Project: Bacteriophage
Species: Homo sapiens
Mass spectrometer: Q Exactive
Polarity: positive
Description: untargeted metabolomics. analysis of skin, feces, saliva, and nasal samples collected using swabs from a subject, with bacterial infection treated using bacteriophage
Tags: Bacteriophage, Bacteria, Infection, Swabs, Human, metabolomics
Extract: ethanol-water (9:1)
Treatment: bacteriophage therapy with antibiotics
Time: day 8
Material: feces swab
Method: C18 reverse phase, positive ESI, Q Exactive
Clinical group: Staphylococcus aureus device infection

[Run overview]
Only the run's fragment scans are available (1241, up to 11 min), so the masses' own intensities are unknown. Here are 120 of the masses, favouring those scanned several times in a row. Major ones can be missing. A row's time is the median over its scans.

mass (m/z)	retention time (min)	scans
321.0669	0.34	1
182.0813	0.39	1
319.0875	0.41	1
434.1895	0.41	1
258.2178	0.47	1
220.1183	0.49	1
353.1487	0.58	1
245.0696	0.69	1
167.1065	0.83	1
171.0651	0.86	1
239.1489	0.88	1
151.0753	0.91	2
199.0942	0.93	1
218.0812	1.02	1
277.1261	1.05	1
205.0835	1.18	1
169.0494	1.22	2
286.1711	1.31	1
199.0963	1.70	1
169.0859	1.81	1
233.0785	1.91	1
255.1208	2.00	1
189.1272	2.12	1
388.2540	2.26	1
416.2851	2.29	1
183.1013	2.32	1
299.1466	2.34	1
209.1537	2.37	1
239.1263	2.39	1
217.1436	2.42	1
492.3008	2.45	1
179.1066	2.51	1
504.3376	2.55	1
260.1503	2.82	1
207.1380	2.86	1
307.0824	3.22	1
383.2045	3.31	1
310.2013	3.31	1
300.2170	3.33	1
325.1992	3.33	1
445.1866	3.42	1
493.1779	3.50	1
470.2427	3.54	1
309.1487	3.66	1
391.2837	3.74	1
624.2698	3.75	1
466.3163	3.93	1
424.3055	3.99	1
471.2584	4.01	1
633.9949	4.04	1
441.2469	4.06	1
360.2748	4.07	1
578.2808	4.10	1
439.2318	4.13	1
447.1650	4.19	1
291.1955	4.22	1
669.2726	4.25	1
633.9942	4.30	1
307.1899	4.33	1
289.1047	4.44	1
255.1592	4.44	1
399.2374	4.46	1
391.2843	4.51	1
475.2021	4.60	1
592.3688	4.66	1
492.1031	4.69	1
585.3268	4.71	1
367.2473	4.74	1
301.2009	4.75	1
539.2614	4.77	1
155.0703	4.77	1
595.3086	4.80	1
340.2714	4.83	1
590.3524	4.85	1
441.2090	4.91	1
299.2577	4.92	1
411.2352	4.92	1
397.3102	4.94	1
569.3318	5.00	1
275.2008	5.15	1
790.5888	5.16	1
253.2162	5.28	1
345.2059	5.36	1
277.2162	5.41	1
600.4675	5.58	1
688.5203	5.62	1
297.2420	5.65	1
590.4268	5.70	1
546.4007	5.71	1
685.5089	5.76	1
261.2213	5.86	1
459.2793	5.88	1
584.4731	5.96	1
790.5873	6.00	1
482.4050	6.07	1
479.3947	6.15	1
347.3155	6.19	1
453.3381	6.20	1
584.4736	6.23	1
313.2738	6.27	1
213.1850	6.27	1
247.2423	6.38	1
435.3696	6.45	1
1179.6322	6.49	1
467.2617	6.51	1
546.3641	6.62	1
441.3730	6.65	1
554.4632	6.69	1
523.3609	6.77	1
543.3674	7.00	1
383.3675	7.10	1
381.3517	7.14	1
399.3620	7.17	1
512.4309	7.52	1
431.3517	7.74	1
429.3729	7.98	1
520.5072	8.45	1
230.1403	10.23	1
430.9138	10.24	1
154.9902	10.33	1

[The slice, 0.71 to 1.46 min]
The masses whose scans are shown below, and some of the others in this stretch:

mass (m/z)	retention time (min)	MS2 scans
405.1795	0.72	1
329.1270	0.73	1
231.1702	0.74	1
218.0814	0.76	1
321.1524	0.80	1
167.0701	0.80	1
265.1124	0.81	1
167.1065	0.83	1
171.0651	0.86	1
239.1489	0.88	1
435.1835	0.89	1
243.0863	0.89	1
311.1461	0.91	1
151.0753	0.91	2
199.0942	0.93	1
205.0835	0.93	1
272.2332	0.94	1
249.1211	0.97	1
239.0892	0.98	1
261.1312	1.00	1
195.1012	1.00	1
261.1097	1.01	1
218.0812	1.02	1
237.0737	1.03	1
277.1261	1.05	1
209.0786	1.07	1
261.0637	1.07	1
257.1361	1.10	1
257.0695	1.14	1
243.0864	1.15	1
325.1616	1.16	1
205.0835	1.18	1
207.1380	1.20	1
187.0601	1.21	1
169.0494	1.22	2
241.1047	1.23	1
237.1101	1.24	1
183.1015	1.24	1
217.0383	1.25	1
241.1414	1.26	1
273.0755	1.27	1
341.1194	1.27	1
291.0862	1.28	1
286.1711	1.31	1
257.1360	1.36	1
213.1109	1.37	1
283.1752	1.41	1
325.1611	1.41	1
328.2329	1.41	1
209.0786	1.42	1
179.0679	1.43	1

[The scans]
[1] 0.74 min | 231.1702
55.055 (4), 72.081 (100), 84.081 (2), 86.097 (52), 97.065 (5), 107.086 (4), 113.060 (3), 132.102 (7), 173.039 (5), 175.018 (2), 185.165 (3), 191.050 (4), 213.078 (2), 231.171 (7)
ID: C11H22N2O3, [M+H]+: ValylIsoleucine or an isomer (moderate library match). C(C)(C)C(N)C(=O)NC(C(=O)O)C(C)CC.
Assigned peaks:
  55.055 C4H7+
  72.081 C4H10N+
  84.081 C5H10N+
  86.097 C5H12N+
  132.102 C6H14NO2+ (loss of C5H9NO)
  185.165 C10H21N2O+ (loss of CH2O2)
  231.171 C11H23N2O3+ precursor

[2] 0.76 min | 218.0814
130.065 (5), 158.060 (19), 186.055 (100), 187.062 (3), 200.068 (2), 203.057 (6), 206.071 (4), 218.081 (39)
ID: Likely formula C12H11NO3 ([M+H]+, ion C12H12NO3+). (p = 0.86).
Assigned peaks:
  130.065 C9H8N+ (loss of C3H4O3)
  158.060 C10H8NO+ (loss of C2H4O2)
  186.055 C11H8NO2+ (loss of CH4O)
  218.081 C12H12NO3+ precursor

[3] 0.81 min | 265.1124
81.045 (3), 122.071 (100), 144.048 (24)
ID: Composition C12H17N4OS+; not identified further. (p = 1.00). Likely class: Diazines.
Assigned peaks:
  122.071 C6H8N3+
  144.048 C6H10NOS+

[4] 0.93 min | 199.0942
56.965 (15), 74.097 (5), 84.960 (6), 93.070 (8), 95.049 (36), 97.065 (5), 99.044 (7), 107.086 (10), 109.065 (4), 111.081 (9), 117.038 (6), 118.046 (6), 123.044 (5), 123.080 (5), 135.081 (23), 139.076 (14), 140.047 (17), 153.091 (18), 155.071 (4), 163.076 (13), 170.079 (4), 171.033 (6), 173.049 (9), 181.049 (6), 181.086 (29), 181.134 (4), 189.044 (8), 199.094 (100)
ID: Ion formula probably C8H16NaO4+. Another ion of the same compound would help confirm this.

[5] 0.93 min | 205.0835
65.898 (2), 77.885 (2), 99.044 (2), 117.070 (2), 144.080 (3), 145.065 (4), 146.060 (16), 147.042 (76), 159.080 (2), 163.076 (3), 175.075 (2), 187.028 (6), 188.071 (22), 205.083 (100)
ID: Ion formula probably C10H14NaO3+. This scan alone may not settle the call. (p = 0.79).
Assigned peaks:
  145.065 C10H9O+
  147.042 C7H8NaO2+ (loss of C3H6O)
  205.083 C10H14NaO3+ precursor

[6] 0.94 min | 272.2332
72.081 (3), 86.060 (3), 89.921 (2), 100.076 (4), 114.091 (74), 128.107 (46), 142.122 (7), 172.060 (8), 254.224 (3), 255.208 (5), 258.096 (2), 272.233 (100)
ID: Composition C14H30N3O2+; not identified further. (p = 0.98).
Assigned peaks:
  72.081 C4H10N+
  100.076 C5H10NO+
  114.091 C6H12NO+
  128.107 C7H14NO+
  142.122 C8H16NO+
  255.208 C14H27N2O2+ (loss of NH3)
  272.233 C14H30N3O2+ precursor

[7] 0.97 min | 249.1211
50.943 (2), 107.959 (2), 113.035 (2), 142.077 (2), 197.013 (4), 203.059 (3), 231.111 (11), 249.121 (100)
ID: Ion formula probably C11H18N2NaO3+. (p = 0.58).
Assigned peaks:
  231.111 C11H16N2NaO2+ (loss of H2O)
  249.121 C11H18N2NaO3+ precursor

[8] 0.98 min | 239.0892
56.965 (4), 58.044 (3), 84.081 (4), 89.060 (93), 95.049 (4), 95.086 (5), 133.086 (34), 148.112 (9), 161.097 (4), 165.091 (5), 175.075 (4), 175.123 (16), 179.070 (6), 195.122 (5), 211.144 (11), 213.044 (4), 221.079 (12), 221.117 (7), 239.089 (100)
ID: Likely formula C10H16O5 ([M+Na]+, ion C10H16NaO5+). (p = 0.88).
Assigned peaks:
  89.060 C4H9O2+
  95.049 C6H7O+
  95.086 C7H11+
  133.086 C6H13O3+
  165.091 C10H13O2+
  179.070 C10H11O3+
  221.079 C10H14NaO4+ (loss of H2O)
  239.089 C10H16NaO5+ precursor

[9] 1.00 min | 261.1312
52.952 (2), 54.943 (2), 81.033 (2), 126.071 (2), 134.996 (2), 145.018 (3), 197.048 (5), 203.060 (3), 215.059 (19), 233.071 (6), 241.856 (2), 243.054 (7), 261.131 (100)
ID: Ion formula probably C10H22NaO6+. Another ion of the same compound would help confirm this.

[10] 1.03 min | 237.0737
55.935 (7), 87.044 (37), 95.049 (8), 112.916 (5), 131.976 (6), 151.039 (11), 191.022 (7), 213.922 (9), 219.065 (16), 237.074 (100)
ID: Ion formula probably C10H14NaO5+. Another ion of the same compound would help confirm this. (p = 0.82).
Assigned peaks:
  87.044 C4H7O2+
  95.049 C6H7O+
  151.039 C8H7O3+
  237.074 C10H14NaO5+ precursor

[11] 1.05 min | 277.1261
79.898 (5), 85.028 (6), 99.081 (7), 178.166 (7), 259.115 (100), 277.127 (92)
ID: Ion formula probably C10H22NaO7+. (p = 0.78).
Assigned peaks:
  85.028 C4H5O2+
  99.081 C6H11O+
  259.115 C10H20NaO6+ (loss of H2O)
  277.127 C10H22NaO7+ precursor
Candidates for C10H22O7 [M+Na]+, with the chance of each:
  Dipentaerythritol, OCC(CO)(CO)COCC(CO)(CO)CO 12%
  something else 88%

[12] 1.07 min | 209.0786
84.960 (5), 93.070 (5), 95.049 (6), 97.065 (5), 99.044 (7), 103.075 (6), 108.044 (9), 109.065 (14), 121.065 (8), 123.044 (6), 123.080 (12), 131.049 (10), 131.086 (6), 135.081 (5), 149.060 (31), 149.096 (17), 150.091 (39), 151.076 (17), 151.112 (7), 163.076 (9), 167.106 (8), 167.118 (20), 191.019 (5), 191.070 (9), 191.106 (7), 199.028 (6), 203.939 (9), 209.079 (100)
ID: Ion formula probably C9H14NaO4+. This scan alone may not settle the call.

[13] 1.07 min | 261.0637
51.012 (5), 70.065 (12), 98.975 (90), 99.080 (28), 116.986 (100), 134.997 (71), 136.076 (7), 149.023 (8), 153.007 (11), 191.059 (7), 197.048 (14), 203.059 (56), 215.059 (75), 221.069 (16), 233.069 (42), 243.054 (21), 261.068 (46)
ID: Neutral losses: CO to 233.069, CH2O2 to 215.059, CH2O2 + H2O to 197.048. Fragments with one fitting formula: 136.076 C8H10NO+, 99.080 C6H11O+, 70.065 C4H8N+.

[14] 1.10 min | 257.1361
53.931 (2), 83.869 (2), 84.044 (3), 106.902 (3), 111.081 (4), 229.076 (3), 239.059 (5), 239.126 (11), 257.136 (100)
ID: [M+H]+ of C9H16N6O3; best candidate, uncertain: Decarbamoylsaxitoxin, NC1=NC23C(N1)C(CO)N=C(N)N2CCC3(O)O. This scan alone may not settle the call. (p = 0.64).
Assigned peaks:
  84.044 C4H6NO+
  239.126 C9H15N6O2+ (loss of H2O)
  257.136 C9H17N6O3+ precursor
Candidates for C9H16N6O3 [M+H]+, with the chance of each:
  Decarbamoylsaxitoxin, NC1=NC23C(N1)C(CO)N=C(N)N2CCC3(O)O 64%
  something else 36%

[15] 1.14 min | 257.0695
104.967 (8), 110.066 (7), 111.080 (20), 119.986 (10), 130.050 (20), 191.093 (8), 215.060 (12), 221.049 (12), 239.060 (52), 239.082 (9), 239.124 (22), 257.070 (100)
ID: Neutral losses: H2O to 239.060, 2 H2O to 221.049, C2H2O to 215.060. Fragments with one fitting formula: 130.050 C5H8NO3+, 111.080 C7H11O+.

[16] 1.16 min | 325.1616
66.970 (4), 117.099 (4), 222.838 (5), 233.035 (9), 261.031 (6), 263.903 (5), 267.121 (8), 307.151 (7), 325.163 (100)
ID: Composition C15H26NaO6+; not identified further. This scan alone may not settle the call.

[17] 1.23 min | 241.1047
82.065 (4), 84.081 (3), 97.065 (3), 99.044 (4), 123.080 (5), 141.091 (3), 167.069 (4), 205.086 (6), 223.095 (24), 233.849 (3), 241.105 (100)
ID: Neutral losses: H2O to 223.095. Fragments with one fitting formula: 141.091 C8H13O2+, 97.065 C6H9O+, 84.081 C5H10N+, 82.065 C5H8N+.

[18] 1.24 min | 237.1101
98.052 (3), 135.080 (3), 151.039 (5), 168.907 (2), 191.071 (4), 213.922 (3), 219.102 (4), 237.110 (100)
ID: Ion formula probably C11H18NaO4+. This scan alone may not settle the call.

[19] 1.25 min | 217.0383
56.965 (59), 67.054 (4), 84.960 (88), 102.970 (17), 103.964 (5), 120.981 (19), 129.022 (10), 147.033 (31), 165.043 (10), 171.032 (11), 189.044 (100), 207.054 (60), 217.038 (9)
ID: Neutral losses: CO to 189.044, CH2O2 to 171.032.

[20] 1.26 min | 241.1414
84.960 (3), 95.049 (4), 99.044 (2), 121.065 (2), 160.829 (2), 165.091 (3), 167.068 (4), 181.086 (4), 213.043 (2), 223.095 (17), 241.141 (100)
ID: Fragments with one fitting formula: 121.065 C8H9O+.

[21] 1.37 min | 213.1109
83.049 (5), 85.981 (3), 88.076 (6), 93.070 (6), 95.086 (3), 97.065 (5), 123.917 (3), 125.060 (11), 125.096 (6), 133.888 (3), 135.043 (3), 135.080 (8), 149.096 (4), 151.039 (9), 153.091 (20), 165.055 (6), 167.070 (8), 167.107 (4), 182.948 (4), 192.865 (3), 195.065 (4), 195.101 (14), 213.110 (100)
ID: Neutral losses: H2O to 195.101, C2H6O to 167.070, C2H4O2 to 153.091. Fragments with one fitting formula: 149.096 C10H13O+, 135.080 C9H11O+, 125.096 C8H13O+, 125.060 C7H9O2+, 97.065 C6H9O+, 95.086 C7H11+, 93.070 C7H9+, 88.076 C4H10NO+, 83.049 C5H7O+.

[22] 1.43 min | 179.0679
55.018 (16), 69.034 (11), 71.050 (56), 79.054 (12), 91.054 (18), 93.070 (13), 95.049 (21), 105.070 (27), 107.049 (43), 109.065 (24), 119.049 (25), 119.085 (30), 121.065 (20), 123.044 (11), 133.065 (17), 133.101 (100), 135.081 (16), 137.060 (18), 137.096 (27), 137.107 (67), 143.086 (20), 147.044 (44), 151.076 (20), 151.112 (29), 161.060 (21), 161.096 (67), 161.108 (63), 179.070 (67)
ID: Fragments with one fitting formula: 137.060 C8H9O2+, 123.044 C7H7O2+, 119.085 C9H11+, 109.065 C7H9O+, 107.049 C7H7O+, 95.049 C6H7O+, 93.070 C7H9+, 79.054 C6H7+, 71.050 C4H7O+, 69.034 C4H5O+, 55.018 C3H3O+.

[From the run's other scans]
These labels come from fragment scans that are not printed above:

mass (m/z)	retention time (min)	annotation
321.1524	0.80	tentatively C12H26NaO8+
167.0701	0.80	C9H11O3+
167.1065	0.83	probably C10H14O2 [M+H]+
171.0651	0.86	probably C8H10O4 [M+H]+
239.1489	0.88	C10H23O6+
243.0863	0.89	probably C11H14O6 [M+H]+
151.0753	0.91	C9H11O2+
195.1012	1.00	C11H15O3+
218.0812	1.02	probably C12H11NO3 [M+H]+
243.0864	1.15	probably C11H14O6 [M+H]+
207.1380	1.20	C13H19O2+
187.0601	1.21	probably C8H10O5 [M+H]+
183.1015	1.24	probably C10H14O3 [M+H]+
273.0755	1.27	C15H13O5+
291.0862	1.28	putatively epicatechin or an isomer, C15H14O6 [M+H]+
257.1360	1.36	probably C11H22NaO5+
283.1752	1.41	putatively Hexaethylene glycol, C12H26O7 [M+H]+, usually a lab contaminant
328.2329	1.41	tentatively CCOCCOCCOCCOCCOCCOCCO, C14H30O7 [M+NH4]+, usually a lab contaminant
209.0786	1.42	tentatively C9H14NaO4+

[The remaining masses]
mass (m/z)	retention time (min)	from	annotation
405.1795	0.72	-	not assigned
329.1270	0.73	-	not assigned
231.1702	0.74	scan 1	tentatively ValylIsoleucine or an isomer, C11H22N2O3 [M+H]+
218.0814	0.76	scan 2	probably C12H11NO3 [M+H]+
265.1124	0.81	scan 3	C12H17N4OS+
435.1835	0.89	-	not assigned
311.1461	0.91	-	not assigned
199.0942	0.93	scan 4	tentatively C8H16NaO4+
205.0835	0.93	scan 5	tentatively C10H14NaO3+
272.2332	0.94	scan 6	C14H30N3O2+
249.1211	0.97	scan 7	tentatively C11H18N2NaO3+
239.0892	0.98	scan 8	probably C10H16O5 [M+Na]+
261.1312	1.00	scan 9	tentatively C10H22NaO6+
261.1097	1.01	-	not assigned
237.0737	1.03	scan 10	tentatively C10H14NaO5+
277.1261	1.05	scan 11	tentatively C10H22NaO7+
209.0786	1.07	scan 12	tentatively C9H14NaO4+
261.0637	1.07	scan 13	not assigned
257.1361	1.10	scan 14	tentatively Decarbamoylsaxitoxin, C9H16N6O3 [M+H]+
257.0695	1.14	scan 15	not assigned
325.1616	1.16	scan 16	probably C15H26NaO6+
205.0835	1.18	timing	probably [M+Na]+ of the molecule that gives 183.1015 (C10H14O3)
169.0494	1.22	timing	probably [M+H-H2O]+ of the molecule that gives 187.0601 (C8H10O5)
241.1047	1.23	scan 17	not assigned
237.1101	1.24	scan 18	tentatively C11H18NaO4+
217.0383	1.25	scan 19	not assigned
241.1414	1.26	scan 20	not assigned
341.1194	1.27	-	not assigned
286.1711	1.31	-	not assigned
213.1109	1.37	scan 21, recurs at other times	not assigned (perhaps background, or a peak's tail)
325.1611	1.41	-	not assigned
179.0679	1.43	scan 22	not assigned

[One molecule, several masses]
- At 1.21 min, 2 masses probably come from one molecule, C8H10O5: 187.0601 [M+H]+ and 169.0494 [M+H-H2O]+.
- At 1.24 min, 2 masses probably come from one molecule, C10H14O3: 183.1015 [M+H]+ and 205.0835 [M+Na]+.